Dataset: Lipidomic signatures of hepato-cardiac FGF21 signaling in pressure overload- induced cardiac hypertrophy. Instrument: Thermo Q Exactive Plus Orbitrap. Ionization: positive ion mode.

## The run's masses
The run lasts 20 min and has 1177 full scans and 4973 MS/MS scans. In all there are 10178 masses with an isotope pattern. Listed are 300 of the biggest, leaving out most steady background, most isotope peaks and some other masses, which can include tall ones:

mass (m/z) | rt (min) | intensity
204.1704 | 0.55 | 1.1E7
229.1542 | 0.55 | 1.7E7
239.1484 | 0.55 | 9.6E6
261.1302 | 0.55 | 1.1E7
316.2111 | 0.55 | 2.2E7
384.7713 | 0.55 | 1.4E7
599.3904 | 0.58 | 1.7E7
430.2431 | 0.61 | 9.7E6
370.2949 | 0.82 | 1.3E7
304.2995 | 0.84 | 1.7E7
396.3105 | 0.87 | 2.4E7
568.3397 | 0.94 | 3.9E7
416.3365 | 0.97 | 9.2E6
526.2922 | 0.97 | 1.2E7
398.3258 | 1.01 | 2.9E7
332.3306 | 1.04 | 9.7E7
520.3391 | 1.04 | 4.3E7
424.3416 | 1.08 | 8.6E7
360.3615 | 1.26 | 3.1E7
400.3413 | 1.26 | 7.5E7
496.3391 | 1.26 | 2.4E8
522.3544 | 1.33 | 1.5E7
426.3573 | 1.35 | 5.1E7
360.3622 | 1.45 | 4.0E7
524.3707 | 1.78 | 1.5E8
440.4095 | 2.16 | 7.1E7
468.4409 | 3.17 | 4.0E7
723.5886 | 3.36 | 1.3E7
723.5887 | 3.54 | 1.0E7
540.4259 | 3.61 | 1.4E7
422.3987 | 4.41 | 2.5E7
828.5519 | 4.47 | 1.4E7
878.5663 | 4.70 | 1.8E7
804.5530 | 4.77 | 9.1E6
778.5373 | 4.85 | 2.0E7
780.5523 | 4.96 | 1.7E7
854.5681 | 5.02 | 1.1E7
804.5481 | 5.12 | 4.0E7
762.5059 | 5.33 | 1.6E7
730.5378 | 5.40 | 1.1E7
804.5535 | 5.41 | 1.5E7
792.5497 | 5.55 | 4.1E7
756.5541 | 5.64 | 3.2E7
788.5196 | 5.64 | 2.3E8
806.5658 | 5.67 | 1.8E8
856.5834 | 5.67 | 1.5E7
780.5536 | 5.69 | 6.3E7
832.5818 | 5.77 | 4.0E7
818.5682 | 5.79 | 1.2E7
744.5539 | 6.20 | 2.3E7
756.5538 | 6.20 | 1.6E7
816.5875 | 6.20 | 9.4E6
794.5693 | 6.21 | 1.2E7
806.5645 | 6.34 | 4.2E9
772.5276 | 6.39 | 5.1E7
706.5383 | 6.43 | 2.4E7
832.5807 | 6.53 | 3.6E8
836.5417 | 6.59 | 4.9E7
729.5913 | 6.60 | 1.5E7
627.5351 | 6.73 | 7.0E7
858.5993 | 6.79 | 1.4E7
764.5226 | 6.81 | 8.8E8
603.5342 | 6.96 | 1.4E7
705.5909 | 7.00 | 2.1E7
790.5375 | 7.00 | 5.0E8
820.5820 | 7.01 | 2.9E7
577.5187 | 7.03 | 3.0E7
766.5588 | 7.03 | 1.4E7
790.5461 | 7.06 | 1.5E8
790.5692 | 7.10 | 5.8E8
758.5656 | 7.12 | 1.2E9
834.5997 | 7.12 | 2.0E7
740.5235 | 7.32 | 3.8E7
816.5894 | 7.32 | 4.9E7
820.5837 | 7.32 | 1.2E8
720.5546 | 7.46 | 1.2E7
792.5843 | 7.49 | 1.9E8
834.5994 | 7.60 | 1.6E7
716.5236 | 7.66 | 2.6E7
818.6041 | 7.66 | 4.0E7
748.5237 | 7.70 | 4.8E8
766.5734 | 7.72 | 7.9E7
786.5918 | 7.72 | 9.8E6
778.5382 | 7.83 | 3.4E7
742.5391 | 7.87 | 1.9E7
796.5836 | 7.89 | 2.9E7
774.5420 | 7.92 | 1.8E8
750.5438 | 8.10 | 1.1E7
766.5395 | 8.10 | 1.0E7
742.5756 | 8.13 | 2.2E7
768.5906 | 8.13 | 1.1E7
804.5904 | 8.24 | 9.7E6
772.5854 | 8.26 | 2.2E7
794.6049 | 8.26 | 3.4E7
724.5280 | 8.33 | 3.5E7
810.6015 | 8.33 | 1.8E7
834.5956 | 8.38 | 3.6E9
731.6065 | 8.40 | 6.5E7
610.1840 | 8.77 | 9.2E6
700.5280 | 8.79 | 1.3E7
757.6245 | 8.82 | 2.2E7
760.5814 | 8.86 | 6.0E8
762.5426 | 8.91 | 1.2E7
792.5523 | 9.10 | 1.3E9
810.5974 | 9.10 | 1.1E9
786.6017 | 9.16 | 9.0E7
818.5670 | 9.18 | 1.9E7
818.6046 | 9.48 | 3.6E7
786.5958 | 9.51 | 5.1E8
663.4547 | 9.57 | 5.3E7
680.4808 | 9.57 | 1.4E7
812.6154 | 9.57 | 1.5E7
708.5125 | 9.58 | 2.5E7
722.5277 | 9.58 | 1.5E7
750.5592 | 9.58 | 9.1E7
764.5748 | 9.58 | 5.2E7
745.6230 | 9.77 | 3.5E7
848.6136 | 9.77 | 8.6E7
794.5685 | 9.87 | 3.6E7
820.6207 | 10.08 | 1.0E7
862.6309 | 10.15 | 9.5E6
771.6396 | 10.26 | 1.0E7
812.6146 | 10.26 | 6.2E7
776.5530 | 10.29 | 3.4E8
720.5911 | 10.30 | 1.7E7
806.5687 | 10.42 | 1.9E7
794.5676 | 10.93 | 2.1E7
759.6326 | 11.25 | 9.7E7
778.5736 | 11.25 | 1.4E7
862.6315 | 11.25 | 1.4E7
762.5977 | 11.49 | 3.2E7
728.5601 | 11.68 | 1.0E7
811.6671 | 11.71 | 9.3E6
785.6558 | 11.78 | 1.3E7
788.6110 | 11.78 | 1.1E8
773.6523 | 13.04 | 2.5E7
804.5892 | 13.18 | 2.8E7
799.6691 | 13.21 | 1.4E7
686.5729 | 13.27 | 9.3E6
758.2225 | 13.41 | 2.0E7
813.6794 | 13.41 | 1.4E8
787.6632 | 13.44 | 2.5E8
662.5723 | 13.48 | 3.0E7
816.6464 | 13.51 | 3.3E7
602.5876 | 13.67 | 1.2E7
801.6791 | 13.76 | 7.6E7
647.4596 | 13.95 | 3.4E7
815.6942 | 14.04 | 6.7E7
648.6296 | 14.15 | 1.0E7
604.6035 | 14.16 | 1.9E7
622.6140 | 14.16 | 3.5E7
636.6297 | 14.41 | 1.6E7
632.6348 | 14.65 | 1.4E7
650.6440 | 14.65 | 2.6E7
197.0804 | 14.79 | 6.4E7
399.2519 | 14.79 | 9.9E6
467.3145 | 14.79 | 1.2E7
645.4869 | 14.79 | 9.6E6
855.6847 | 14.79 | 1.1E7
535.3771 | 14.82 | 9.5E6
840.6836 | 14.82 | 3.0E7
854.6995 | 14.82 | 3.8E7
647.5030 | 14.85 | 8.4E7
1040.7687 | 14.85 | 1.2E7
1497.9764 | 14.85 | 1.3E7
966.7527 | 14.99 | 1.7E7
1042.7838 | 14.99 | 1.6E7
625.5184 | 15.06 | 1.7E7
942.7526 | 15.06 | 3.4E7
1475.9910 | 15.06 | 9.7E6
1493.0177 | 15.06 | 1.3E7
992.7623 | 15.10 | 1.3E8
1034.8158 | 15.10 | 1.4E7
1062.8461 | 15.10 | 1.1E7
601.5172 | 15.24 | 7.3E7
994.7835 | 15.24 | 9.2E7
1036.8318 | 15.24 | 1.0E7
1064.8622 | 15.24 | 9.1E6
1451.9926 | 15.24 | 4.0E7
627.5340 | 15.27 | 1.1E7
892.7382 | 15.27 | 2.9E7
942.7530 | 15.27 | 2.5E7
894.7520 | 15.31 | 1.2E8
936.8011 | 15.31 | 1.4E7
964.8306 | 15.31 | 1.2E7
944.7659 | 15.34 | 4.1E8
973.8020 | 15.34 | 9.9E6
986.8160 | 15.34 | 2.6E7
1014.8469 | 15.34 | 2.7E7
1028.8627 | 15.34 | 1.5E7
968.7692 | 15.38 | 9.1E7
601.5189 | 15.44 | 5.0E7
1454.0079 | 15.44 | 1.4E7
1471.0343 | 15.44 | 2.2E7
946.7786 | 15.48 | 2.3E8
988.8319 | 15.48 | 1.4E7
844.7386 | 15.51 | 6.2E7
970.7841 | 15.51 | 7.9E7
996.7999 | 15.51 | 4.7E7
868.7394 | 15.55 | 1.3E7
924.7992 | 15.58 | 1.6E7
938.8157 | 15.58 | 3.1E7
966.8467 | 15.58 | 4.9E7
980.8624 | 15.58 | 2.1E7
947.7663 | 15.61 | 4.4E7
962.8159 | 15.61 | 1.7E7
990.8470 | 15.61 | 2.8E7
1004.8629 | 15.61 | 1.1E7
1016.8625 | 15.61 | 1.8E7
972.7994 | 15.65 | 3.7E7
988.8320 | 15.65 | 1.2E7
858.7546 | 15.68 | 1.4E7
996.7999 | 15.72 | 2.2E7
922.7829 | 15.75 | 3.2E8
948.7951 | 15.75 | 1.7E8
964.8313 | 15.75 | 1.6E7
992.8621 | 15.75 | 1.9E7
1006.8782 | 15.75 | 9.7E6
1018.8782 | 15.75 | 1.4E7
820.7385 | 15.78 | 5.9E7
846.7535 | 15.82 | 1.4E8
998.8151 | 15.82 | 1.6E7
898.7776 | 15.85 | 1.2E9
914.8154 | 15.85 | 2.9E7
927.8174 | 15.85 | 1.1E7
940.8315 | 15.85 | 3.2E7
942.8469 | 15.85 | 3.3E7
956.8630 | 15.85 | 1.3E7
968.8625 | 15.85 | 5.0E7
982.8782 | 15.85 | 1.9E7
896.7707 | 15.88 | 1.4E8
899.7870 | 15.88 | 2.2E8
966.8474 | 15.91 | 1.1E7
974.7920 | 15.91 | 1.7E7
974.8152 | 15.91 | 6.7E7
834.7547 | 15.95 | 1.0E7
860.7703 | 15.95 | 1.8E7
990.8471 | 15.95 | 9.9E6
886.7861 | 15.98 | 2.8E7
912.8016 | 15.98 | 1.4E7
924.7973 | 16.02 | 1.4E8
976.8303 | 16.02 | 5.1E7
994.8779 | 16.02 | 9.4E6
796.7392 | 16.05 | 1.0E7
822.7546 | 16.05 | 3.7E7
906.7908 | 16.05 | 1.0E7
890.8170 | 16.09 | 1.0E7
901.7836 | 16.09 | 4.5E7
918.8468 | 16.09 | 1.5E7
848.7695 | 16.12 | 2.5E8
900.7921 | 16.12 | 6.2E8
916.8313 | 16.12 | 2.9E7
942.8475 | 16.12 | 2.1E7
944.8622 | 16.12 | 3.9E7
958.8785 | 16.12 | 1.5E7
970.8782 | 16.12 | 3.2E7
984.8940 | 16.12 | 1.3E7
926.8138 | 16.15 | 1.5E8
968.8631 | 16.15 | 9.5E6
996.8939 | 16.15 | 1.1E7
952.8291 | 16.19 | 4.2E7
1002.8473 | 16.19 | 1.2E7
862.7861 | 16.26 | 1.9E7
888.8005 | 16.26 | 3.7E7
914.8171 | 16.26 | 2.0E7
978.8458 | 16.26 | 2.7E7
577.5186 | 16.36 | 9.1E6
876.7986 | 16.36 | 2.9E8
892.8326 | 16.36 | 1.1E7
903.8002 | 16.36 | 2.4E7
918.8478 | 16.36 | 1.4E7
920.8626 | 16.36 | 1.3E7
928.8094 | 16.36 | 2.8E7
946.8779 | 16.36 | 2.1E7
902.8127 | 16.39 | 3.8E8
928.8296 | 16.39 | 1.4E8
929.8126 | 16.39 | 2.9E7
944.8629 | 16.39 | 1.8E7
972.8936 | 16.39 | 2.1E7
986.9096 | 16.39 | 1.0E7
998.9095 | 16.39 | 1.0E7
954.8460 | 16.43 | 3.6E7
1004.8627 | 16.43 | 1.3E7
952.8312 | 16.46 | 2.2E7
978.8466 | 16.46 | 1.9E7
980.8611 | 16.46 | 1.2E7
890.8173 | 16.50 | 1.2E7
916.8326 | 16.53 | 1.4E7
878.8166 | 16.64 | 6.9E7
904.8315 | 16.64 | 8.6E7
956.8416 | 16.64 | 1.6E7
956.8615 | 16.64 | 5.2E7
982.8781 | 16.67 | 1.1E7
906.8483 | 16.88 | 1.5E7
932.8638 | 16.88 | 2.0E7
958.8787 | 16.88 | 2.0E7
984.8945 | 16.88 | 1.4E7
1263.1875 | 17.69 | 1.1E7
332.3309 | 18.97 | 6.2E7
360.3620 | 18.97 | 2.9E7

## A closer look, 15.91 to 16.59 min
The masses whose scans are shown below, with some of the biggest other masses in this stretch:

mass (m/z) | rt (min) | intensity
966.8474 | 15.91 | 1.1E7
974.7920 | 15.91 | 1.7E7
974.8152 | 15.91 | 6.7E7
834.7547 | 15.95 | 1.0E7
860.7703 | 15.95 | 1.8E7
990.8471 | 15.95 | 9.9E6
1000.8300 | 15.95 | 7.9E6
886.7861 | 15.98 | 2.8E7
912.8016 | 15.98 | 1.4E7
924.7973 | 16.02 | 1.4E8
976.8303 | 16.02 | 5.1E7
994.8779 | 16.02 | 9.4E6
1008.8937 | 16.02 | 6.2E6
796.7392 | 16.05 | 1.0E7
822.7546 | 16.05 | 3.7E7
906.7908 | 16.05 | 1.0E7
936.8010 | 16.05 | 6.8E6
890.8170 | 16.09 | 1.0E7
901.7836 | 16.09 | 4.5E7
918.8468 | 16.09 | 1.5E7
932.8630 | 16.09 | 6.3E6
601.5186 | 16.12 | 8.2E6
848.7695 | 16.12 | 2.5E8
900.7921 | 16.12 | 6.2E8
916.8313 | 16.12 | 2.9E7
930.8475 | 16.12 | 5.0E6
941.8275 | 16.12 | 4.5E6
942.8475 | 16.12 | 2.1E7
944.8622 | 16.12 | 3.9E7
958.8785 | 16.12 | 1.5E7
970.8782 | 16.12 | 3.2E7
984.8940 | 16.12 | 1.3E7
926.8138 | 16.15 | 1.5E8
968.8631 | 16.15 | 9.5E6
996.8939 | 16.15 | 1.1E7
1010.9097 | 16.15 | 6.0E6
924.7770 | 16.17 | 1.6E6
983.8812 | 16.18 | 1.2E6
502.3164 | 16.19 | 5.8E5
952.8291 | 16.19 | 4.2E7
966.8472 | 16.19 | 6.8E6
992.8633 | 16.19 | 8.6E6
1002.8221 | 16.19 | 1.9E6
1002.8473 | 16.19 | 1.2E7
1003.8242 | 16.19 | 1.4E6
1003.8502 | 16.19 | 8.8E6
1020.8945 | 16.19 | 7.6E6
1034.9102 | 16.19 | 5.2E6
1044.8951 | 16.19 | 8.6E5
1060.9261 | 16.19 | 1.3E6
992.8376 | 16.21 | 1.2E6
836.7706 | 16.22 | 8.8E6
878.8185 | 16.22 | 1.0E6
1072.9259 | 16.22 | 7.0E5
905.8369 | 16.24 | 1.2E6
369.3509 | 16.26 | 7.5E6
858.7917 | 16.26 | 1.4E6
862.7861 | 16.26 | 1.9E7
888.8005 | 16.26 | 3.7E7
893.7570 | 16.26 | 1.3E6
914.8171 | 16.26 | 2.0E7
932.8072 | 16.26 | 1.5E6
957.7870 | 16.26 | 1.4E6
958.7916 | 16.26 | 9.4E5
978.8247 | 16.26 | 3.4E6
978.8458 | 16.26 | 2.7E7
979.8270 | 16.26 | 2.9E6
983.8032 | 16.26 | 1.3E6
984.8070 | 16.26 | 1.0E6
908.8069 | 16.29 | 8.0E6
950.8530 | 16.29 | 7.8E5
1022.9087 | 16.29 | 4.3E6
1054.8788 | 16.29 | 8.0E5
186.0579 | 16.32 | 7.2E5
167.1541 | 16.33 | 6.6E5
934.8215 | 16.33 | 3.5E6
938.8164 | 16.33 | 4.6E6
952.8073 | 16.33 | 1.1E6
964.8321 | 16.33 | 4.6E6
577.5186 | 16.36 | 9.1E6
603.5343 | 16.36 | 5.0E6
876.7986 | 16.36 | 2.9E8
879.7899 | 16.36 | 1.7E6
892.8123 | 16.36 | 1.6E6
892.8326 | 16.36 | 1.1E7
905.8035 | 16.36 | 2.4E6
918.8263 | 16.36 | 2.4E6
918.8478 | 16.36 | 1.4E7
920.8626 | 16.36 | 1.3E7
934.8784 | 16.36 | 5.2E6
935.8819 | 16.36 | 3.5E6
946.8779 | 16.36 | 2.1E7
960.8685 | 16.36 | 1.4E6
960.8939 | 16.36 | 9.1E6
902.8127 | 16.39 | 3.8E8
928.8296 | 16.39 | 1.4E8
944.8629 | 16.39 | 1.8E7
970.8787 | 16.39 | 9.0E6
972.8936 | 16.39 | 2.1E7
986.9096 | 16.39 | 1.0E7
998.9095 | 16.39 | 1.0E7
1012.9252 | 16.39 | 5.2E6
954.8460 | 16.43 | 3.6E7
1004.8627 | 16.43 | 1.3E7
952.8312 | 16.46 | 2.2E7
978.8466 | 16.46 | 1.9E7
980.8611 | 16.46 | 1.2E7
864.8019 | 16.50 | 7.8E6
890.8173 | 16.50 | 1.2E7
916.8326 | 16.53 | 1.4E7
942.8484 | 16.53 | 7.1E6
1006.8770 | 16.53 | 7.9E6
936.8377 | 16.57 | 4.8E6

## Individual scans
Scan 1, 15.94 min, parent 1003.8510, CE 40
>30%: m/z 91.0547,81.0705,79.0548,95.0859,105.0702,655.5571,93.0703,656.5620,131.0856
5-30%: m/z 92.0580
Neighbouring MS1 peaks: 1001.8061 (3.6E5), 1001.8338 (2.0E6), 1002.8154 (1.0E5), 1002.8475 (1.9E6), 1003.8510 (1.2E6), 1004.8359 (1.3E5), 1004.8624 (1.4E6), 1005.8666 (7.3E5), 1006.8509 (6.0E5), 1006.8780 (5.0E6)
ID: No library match. Formula: undetermined. By mass alone: 131.0856 C10H11+, 105.0702 C8H9+, 95.0859 C7H11+, 93.0703 C7H9+, 91.0547 C7H7+, 81.0705 C6H9+, 79.0548 C6H7+.

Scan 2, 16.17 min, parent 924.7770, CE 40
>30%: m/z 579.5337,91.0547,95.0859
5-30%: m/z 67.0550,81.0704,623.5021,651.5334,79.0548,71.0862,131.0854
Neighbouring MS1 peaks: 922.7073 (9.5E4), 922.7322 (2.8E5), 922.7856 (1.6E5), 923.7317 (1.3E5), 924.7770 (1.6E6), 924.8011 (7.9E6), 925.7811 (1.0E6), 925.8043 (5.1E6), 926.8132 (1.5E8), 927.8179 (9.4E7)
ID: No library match. Formula: undetermined. By mass alone: 131.0854 C10H11+, 95.0859 C7H11+, 91.0547 C7H7+, 81.0704 C6H9+, 79.0548 C6H7+, 71.0862 C5H11+, 67.0550 C5H7+. The spectrum may be mixed.

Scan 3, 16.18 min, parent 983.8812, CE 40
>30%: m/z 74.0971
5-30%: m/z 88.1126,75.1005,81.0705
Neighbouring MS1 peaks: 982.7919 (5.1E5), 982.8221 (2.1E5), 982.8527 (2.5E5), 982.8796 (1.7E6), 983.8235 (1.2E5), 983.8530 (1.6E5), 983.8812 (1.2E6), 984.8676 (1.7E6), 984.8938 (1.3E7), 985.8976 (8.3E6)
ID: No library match. Formula: undetermined. By mass alone: 88.1126 C5H14N+, 81.0705 C6H9+, 74.0971 C4H12N+.

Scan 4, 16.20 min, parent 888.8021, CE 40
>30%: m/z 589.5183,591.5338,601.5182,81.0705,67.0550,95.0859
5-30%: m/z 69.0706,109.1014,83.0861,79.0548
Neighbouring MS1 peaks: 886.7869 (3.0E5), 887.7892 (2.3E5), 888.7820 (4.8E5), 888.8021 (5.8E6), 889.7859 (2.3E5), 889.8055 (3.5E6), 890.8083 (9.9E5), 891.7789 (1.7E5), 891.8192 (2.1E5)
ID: triacylglycerol; TG 53:3; C56H102O6; [M+NH4]+.
Fragment ions: 601.5182 C39H69O4+; 591.5338 C38H71O4+; 589.5183 C38H69O4+; 109.1014 C8H13+; 95.0859 C7H11+; 83.0861 C6H11+; 81.0705 C6H9+; 79.0548 C6H7+; 69.0706 C5H9+; 67.0550 C5H7+

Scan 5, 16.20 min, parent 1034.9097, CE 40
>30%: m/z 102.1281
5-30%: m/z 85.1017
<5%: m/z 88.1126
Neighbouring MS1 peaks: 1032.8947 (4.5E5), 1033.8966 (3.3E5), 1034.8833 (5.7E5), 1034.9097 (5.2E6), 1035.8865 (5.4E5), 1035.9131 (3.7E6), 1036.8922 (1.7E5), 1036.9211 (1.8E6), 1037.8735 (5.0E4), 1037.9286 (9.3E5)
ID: Ion formula probably C67H120NO6+.
Fragment ions: 85.1017 C6H13+

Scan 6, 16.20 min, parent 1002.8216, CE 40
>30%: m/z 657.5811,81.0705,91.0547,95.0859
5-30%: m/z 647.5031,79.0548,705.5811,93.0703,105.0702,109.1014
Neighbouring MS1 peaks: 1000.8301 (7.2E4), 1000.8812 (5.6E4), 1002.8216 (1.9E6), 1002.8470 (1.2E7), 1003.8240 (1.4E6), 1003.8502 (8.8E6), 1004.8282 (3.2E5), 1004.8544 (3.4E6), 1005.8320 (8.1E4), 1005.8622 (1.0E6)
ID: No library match. Formula: undetermined. By mass alone: 109.1014 C8H13+, 105.0702 C8H9+, 95.0859 C7H11+, 93.0703 C7H9+, 91.0547 C7H7+, 81.0705 C6H9+, 79.0548 C6H7+. The spectrum may be mixed.

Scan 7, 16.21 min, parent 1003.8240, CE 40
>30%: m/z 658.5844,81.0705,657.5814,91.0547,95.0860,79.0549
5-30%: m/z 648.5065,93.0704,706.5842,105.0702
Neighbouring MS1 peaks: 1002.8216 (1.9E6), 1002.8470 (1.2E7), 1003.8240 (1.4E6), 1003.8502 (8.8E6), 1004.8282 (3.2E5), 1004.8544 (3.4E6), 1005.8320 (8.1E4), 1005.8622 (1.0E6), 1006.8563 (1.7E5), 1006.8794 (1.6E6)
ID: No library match. Formula: undetermined. By mass alone: 105.0702 C8H9+, 95.0860 C7H11+, 93.0704 C7H9+, 91.0547 C7H7+, 81.0705 C6H9+, 79.0549 C6H7+. The spectrum may be mixed.

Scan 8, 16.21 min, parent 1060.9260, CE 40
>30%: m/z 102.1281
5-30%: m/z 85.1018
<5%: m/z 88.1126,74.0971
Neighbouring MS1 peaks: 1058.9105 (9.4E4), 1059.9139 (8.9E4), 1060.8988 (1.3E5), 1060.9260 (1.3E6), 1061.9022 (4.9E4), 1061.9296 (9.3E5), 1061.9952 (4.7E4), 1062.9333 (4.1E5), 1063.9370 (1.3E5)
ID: Ion formula probably C69H122NO6+. The call may need more than this one scan.
Fragment ions: 85.1018 C6H13+

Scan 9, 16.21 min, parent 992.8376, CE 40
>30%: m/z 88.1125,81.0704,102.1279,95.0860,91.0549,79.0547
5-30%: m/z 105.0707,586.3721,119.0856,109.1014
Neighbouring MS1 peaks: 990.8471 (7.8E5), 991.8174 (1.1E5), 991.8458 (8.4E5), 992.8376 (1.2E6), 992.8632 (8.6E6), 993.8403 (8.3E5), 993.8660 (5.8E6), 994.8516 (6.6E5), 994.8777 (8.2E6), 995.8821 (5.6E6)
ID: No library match. Formula: undetermined. By mass alone: 119.0856 C9H11+, 109.1014 C8H13+, 105.0707 C8H9+, 102.1279 C6H16N+, 95.0860 C7H11+, 91.0549 C7H7+, 88.1125 C5H14N+, 81.0704 C6H9+, 79.0547 C6H7+. The spectrum may be mixed.

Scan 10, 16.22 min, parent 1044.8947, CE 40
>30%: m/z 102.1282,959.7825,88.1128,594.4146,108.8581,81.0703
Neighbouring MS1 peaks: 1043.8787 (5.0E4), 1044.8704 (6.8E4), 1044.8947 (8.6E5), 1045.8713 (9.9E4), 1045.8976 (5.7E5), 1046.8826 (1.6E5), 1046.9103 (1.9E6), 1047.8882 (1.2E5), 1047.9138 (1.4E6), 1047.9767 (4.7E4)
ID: Ion formula probably C68H118NO6+. This scan alone may not settle the call.
Fragment ions: 594.4146 C37H56NO5+; 81.0703 C6H9+

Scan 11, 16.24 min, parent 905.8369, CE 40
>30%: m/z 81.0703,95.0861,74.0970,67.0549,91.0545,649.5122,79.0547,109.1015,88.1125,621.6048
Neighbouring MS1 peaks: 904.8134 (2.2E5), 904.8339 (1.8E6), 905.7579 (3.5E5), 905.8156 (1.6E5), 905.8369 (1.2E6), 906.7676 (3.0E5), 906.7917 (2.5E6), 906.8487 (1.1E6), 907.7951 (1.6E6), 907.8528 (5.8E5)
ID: Composition C57H110NO6+; not identified further. The selected precursor is its M+1 isotope peak.

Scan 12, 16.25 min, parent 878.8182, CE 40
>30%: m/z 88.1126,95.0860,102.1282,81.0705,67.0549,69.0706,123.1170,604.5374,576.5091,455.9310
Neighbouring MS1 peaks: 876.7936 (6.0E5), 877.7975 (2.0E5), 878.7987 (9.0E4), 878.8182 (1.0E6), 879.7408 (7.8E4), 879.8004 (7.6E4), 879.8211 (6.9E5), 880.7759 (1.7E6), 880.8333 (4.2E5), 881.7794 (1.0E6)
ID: Ion formula probably C55H108NO6+.
Fragment ions: 123.1170 C9H15+; 95.0860 C7H11+; 81.0705 C6H9+; 69.0706 C5H9+; 67.0549 C5H7+

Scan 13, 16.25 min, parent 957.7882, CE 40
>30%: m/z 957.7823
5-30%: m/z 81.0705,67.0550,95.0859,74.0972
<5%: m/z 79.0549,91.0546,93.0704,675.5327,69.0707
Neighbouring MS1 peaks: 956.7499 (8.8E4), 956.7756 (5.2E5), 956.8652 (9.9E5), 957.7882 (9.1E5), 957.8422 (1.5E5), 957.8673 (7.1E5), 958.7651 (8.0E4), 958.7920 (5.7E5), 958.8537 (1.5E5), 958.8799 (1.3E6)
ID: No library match. Formula: undetermined. By mass alone: 95.0859 C7H11+, 93.0704 C7H9+, 91.0546 C7H7+, 81.0705 C6H9+, 79.0549 C6H7+, 74.0972 C4H12N+, 69.0707 C5H9+, 67.0550 C5H7+. The spectrum may be mixed.

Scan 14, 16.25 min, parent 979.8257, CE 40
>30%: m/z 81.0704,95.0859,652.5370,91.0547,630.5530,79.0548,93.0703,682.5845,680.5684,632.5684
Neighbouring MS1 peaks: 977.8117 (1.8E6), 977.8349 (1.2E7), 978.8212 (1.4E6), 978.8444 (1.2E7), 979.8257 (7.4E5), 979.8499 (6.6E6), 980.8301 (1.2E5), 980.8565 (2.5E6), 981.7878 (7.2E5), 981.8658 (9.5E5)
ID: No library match. Formula: undetermined. By mass alone: 95.0859 C7H11+, 93.0703 C7H9+, 91.0547 C7H7+, 81.0704 C6H9+, 79.0548 C6H7+. The spectrum may be mixed.

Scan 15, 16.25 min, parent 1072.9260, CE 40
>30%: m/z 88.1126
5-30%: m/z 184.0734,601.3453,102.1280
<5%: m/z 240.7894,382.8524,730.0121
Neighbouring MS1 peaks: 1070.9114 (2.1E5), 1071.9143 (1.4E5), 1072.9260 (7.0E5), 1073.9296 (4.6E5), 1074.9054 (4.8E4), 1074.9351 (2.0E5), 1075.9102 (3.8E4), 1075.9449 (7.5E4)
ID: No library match. Formula: undetermined. By mass alone: 102.1280 C6H16N+, 88.1126 C5H14N+.

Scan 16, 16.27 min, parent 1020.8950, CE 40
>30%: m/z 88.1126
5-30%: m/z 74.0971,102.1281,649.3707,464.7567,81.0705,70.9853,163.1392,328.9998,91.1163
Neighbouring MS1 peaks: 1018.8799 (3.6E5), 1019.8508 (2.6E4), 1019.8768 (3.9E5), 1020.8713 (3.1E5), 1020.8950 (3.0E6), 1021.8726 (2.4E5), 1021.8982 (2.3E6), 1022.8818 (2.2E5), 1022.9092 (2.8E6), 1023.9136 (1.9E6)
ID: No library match. Formula: undetermined. By mass alone: 102.1281 C6H16N+, 88.1126 C5H14N+, 81.0705 C6H9+, 74.0971 C4H12N+.

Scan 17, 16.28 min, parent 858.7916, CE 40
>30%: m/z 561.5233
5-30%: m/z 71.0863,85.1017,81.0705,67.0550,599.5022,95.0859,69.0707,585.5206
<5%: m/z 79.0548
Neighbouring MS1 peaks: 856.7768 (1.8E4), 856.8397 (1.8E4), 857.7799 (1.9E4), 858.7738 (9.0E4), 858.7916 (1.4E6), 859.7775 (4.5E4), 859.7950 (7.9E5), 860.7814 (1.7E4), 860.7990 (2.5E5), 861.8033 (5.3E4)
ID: Ion formula probably C55H104NO5+.
Fragment ions: 561.5233 C37H69O3+; 95.0859 C7H11+; 85.1017 C6H13+; 81.0705 C6H9+; 79.0548 C6H7+; 71.0863 C5H11+; 69.0707 C5H9+; 67.0550 C5H7+

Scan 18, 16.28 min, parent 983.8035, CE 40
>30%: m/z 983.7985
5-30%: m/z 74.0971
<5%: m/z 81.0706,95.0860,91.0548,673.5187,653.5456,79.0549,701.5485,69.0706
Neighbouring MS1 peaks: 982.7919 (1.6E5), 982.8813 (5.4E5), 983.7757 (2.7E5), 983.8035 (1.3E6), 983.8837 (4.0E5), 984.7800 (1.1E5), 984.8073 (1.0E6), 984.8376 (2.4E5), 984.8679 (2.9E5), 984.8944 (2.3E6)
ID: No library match. Formula: undetermined. By mass alone: 95.0860 C7H11+, 91.0548 C7H7+, 81.0706 C6H9+, 79.0549 C6H7+, 74.0971 C4H12N+, 69.0706 C5H9+.

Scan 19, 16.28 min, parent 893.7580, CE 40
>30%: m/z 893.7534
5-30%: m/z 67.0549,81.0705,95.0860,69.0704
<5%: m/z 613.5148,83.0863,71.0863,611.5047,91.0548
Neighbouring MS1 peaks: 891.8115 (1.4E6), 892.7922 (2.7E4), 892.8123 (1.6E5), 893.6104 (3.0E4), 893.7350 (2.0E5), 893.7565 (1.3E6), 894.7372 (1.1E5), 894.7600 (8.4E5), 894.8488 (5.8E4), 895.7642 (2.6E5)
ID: Elutes with scan 4, and together they fit one molecule, C56H102O6, as [M+NH4]+ there and [M+Na]+ here. Without that clue: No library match. Formula: undetermined. By mass alone: 95.0860 C7H11+, 91.0548 C7H7+, 83.0863 C6H11+, 81.0705 C6H9+, 71.0863 C5H11+, 69.0704 C5H9+, 67.0549 C5H7+.

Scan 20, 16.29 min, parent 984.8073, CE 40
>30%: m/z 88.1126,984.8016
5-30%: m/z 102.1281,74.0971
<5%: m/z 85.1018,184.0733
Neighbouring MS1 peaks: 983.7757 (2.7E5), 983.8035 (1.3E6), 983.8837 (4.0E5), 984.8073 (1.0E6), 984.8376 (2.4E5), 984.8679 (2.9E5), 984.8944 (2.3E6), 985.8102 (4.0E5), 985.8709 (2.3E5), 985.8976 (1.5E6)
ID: Composition C63H108NaO6+; not identified further. The selected precursor is its M+1 isotope peak. The spectrum may be mixed.

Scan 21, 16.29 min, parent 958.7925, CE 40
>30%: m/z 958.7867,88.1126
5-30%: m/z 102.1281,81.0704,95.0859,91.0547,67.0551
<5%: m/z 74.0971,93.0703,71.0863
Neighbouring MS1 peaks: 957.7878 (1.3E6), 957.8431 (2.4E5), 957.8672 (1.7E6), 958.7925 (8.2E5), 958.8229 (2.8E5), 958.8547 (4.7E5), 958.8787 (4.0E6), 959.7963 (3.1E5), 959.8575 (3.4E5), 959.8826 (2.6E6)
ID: Ion formula probably C61H106NaO6+. The selected precursor is its M+1 isotope peak. The spectrum may be mixed.

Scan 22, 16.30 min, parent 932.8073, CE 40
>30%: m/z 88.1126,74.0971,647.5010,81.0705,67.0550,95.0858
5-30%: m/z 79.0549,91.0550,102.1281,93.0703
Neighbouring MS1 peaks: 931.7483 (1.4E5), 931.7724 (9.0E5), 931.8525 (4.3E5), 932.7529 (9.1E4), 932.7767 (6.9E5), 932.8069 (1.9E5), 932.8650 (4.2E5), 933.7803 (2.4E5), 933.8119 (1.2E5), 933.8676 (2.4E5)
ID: Ion formula probably C61H106NO5+. The spectrum may be mixed.
Fragment ions: 95.0858 C7H11+; 93.0703 C7H9+; 91.0550 C7H7+; 81.0705 C6H9+; 79.0549 C6H7+; 67.0550 C5H7+

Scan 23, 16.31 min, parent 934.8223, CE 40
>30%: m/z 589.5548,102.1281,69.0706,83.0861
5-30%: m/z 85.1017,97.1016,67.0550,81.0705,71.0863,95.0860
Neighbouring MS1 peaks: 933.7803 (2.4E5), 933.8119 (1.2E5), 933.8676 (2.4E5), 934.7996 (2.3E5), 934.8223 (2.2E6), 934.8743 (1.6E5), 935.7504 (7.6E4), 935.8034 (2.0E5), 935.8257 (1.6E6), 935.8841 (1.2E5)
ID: Ion formula probably C61H108NO5+.
Fragment ions: 589.5548 C39H73O3+; 97.1016 C7H13+; 95.0860 C7H11+; 85.1017 C6H13+; 83.0861 C6H11+; 81.0705 C6H9+; 71.0863 C5H11+; 69.0706 C5H9+; 67.0550 C5H7+

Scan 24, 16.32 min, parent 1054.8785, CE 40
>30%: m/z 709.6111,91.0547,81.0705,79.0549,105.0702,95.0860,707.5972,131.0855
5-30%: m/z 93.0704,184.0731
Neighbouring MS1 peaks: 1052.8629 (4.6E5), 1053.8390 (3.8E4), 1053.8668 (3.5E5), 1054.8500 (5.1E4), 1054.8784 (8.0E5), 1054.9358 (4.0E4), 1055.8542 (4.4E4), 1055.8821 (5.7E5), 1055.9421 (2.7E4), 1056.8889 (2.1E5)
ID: Ion formula probably C69H116NO6+.
Fragment ions: 709.6111 C47H81O4+; 707.5972 C47H79O4+; 131.0855 C10H11+; 105.0702 C8H9+; 95.0860 C7H11+; 93.0704 C7H9+; 91.0547 C7H7+; 81.0705 C6H9+; 79.0549 C6H7+

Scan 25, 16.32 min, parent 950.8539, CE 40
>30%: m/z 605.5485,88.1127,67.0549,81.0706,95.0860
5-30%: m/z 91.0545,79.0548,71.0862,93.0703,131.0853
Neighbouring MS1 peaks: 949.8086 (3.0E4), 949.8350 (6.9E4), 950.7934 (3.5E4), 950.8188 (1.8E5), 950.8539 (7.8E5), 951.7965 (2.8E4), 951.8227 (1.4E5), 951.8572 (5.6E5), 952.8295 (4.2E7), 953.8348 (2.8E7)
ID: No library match. Formula: undetermined. By mass alone: 131.0853 C10H11+, 95.0860 C7H11+, 93.0703 C7H9+, 91.0545 C7H7+, 88.1127 C5H14N+, 81.0706 C6H9+, 79.0548 C6H7+, 71.0862 C5H11+, 67.0549 C5H7+.

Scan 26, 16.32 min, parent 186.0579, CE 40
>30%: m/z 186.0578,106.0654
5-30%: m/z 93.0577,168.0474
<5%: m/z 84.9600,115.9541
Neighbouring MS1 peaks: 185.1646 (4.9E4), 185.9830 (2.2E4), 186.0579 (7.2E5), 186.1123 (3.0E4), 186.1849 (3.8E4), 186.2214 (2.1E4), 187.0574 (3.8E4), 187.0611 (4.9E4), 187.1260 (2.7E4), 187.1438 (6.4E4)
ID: Ion formula probably C8H12NO2S+. The call may need more than this one scan.
Fragment ions: 186.0578 C8H12NO2S+ precursor; 168.0474 C8H10NOS+ loss of H2O; 106.0654 C7H8N+ loss of CH4O2S; 93.0577 C6H7N+•

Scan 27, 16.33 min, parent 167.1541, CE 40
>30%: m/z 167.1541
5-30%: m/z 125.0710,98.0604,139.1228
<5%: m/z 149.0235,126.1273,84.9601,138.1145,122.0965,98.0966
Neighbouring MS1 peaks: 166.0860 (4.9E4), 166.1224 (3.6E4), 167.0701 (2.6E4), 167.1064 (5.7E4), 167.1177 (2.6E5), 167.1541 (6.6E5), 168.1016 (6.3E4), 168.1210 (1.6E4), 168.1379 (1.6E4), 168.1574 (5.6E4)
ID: Ion formula probably C10H19N2+.

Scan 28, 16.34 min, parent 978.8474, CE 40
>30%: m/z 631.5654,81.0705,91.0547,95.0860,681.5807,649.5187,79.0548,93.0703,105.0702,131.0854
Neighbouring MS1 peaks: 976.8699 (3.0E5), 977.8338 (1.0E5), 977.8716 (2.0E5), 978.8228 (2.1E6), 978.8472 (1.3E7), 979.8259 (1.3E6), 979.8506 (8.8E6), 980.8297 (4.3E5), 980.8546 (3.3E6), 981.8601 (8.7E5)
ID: Level 3: TG 60:7 | C63H108O6 | [M+NH4]+.
Fragment ions: 681.5807 C45H77O4+; 649.5187 C43H69O4+; 631.5654 C41H75O4+; 131.0854 C10H11+; 105.0702 C8H9+; 95.0860 C7H11+; 93.0703 C7H9+; 91.0547 C7H7+; 81.0705 C6H9+; 79.0548 C6H7+

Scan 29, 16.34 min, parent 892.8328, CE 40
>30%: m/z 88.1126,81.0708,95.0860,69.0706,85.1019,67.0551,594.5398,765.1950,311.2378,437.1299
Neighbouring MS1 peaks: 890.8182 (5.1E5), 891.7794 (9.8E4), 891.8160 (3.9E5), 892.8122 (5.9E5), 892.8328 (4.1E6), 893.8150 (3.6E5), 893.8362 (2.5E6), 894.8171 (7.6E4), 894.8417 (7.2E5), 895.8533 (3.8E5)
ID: Ion formula probably C56H110NO6+.
Fragment ions: 311.2378 C22H31O+; 95.0860 C7H11+; 85.1019 C6H13+; 81.0708 C6H9+; 69.0706 C5H9+; 67.0551 C5H7+

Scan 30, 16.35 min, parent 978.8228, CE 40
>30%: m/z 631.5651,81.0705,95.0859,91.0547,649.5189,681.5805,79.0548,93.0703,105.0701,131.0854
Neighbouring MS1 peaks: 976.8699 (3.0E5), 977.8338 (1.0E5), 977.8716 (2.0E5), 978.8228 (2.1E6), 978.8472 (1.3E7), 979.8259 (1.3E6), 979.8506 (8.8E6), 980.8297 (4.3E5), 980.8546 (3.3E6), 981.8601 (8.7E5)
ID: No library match. Formula: undetermined. By mass alone: 131.0854 C10H11+, 105.0701 C8H9+, 95.0859 C7H11+, 93.0703 C7H9+, 91.0547 C7H7+, 81.0705 C6H9+, 79.0548 C6H7+. The spectrum may be mixed.

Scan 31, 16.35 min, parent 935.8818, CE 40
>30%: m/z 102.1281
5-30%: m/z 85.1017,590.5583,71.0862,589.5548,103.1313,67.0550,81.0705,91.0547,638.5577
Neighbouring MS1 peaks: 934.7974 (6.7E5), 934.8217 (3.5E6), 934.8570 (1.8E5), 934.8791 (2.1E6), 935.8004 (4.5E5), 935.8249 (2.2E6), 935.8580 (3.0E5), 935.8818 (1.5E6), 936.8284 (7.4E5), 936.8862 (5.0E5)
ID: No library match. Formula: undetermined. By mass alone: 102.1281 C6H16N+, 91.0547 C7H7+, 85.1017 C6H13+, 81.0705 C6H9+, 71.0862 C5H11+, 67.0550 C5H7+. The spectrum may be mixed.

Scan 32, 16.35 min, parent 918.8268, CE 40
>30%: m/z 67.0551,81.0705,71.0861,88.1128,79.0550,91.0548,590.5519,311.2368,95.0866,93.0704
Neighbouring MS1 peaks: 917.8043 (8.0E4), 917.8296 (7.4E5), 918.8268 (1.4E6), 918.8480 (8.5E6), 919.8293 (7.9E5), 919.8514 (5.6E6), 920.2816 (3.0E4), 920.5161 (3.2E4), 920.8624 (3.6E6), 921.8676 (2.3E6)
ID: Ion formula probably C58H110NO6+. The selected precursor is its M+2 isotope peak. The spectrum may be mixed.

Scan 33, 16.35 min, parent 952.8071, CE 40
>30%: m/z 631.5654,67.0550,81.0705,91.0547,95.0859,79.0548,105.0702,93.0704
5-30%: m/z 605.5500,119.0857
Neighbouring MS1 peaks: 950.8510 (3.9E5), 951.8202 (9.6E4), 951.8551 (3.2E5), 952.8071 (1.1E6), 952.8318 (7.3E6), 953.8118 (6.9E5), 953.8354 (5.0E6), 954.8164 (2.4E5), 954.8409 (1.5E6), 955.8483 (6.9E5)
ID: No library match. Formula: undetermined. By mass alone: 119.0857 C9H11+, 105.0702 C8H9+, 95.0859 C7H11+, 93.0704 C7H9+, 91.0547 C7H7+, 81.0705 C6H9+, 79.0548 C6H7+, 67.0550 C5H7+. The spectrum may be mixed.

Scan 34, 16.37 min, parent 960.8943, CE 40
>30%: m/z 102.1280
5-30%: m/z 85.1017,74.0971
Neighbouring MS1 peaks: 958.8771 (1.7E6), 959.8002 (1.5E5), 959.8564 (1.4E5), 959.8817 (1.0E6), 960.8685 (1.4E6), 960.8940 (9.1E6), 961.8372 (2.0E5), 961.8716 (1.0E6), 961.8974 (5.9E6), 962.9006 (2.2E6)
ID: Ion formula probably C61H118NO6+.
Fragment ions: 85.1017 C6H13+

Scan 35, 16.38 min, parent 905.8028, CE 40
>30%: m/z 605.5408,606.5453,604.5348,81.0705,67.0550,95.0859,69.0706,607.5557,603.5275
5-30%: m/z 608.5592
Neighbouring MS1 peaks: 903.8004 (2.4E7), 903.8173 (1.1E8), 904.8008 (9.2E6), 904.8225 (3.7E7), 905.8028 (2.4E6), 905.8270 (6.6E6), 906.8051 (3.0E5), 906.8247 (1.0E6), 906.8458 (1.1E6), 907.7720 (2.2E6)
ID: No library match. Formula: undetermined. By mass alone: 95.0859 C7H11+, 81.0705 C6H9+, 69.0706 C5H9+, 67.0550 C5H7+. The spectrum may be mixed.

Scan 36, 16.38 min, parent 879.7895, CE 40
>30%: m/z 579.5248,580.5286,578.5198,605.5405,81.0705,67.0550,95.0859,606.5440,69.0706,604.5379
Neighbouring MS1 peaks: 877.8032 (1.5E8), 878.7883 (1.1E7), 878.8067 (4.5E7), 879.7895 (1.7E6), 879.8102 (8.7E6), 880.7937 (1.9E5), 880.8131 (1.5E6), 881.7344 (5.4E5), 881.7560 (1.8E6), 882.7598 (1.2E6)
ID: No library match. Formula: undetermined. By mass alone: 95.0859 C7H11+, 81.0705 C6H9+, 69.0706 C5H9+, 67.0550 C5H7+. The spectrum may be mixed.

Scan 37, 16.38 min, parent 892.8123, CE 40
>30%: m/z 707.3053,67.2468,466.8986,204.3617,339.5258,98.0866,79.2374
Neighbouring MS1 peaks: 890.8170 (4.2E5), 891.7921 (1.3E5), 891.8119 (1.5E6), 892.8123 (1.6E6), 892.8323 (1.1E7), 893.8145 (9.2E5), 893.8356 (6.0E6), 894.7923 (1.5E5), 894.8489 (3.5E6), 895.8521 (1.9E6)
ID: Ion formula probably C56H108NO6+. The selected precursor is its M+2 isotope peak. The spectrum may be mixed.

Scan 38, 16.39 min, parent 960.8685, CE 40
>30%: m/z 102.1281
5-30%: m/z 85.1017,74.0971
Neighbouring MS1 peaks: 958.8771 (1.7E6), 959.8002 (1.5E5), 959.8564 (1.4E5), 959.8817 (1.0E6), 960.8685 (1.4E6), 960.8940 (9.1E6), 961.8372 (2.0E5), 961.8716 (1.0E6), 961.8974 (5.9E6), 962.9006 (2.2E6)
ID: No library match. Formula: undetermined. By mass alone: 102.1281 C6H16N+, 85.1017 C6H13+, 74.0971 C4H12N+. The spectrum may be mixed.

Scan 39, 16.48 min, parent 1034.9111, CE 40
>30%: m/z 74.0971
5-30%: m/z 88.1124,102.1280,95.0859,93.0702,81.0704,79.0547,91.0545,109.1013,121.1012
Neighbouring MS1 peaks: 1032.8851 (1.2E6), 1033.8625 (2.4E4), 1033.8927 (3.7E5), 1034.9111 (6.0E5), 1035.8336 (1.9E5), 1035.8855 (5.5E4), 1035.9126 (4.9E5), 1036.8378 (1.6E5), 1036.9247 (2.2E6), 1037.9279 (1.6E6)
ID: Ion formula probably C67H120NO6+.
Fragment ions: 121.1012 C9H13+; 109.1013 C8H13+; 95.0859 C7H11+; 93.0702 C7H9+; 91.0545 C7H7+; 81.0704 C6H9+; 79.0547 C6H7+

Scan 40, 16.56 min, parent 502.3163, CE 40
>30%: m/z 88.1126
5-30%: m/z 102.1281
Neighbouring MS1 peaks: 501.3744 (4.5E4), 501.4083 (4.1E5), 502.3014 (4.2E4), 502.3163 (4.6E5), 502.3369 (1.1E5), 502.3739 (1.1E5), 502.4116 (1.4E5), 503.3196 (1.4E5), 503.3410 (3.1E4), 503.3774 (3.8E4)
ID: Ion formula probably C29H44NO6+. The call may need more than this one scan.

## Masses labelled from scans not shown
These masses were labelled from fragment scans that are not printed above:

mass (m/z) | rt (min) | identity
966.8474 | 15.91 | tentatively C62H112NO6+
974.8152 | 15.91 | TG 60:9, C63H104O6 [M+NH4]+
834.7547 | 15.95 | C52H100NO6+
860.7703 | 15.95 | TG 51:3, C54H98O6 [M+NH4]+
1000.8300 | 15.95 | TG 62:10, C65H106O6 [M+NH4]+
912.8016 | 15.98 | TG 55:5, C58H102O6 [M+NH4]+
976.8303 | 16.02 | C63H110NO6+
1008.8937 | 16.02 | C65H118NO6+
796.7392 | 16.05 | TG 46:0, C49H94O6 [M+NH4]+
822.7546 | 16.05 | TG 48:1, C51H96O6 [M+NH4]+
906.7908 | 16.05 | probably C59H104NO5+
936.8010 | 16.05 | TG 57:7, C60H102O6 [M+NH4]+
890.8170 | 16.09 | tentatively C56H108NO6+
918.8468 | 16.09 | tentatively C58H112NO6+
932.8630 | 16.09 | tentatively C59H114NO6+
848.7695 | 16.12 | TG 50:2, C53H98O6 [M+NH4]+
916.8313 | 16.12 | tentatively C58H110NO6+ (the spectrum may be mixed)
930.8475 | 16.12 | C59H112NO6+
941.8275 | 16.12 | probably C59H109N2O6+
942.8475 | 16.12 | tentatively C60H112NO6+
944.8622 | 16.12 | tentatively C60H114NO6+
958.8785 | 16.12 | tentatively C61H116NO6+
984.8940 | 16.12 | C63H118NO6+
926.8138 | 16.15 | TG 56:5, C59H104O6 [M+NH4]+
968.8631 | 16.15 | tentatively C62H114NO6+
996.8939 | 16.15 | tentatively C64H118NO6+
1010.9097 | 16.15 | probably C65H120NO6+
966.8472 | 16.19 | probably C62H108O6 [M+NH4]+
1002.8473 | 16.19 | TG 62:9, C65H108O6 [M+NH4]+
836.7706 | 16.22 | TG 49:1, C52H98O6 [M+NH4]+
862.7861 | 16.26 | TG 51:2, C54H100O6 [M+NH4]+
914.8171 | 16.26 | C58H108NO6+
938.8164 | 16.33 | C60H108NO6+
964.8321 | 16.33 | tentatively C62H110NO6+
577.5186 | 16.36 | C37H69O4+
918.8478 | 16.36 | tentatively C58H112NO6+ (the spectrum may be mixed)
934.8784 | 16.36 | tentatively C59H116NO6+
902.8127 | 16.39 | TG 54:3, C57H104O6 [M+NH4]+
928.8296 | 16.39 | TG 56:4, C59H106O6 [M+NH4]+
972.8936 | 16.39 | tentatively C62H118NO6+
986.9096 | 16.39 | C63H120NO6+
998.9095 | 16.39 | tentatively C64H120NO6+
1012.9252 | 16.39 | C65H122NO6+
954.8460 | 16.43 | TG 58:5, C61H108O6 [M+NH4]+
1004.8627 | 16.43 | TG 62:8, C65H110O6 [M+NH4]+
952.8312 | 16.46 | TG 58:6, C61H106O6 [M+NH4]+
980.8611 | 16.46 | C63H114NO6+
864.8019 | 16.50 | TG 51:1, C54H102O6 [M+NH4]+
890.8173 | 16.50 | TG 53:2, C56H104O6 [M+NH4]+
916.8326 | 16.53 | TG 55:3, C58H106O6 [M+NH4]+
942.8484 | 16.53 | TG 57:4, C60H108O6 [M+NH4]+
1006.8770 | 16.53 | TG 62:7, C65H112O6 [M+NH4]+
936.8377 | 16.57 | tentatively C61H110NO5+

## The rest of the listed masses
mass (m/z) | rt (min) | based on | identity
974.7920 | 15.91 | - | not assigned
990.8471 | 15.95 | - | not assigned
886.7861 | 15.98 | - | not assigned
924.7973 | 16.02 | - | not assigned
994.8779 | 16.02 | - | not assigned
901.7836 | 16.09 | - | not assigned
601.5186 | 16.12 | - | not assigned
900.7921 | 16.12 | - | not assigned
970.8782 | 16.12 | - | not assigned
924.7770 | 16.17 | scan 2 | not assigned
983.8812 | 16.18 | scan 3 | not assigned
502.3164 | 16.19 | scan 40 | tentatively C29H44NO6+
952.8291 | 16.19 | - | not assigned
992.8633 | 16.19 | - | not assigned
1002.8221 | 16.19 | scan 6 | not assigned
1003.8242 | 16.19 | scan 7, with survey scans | probably an isotope peak of 1002.8221
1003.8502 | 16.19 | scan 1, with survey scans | probably an isotope peak of 1002.8473
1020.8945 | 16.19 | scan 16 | not assigned
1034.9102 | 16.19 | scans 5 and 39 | tentatively C67H120NO6+
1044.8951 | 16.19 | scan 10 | tentatively C68H118NO6+
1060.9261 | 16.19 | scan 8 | tentatively C69H122NO6+
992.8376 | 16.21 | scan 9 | not assigned
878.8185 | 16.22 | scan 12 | tentatively C55H108NO6+
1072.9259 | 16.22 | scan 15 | not assigned
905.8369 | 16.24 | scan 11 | perhaps an isotope peak of C57H110NO6+
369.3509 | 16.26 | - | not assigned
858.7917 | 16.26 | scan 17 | tentatively C55H104NO5+
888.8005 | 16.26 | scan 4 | TG 53:3, C56H102O6 [M+NH4]+
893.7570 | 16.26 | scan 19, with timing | probably [M+Na]+ of the molecule that gives 888.8005 (TG 53:3)
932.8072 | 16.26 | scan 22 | tentatively C61H106NO5+ (the spectrum may be mixed)
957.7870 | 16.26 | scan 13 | not assigned
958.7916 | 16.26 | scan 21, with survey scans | probably an isotope peak of 957.7870
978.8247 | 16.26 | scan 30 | not assigned
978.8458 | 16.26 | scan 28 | TG 60:7, C63H108O6 [M+NH4]+
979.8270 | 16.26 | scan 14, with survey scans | probably an isotope peak of 978.8247
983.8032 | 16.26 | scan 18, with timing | probably [M+Na]+ of the molecule that gives 978.8458 (TG 60:7)
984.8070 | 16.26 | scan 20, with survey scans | probably an isotope peak of 983.8032
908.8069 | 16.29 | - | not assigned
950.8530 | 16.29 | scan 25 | not assigned
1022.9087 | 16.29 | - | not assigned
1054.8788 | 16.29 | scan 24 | tentatively C69H116NO6+
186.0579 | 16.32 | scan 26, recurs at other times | tentatively C8H12NO2S+ (perhaps background, or a peak's tail)
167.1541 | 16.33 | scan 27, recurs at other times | tentatively C10H19N2+ (perhaps background, or a peak's tail)
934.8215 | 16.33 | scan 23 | tentatively C61H108NO5+
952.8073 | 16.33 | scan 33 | not assigned
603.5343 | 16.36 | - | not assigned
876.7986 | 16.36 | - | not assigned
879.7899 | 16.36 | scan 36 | not assigned
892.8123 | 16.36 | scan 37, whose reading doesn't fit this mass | not assigned
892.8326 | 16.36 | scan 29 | tentatively C56H110NO6+
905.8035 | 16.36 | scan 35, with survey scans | probably an isotope peak of 903.8002
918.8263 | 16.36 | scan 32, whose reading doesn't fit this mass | not assigned
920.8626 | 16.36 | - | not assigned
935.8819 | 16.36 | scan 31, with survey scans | probably an isotope peak of 934.8784
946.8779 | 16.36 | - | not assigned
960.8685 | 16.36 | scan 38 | not assigned
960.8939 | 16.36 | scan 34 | tentatively C61H118NO6+
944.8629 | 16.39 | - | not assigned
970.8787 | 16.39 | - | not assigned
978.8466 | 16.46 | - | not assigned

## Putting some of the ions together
- At 16.26 min, 2 masses probably come from one molecule, TG 53:3 (C56H102O6): 888.8005 [M+NH4]+ and 893.7570 [M+Na]+.
- At 16.26 min, 2 masses probably come from one molecule, TG 60:7 (C63H108O6): 978.8458 [M+NH4]+ and 983.8032 [M+Na]+.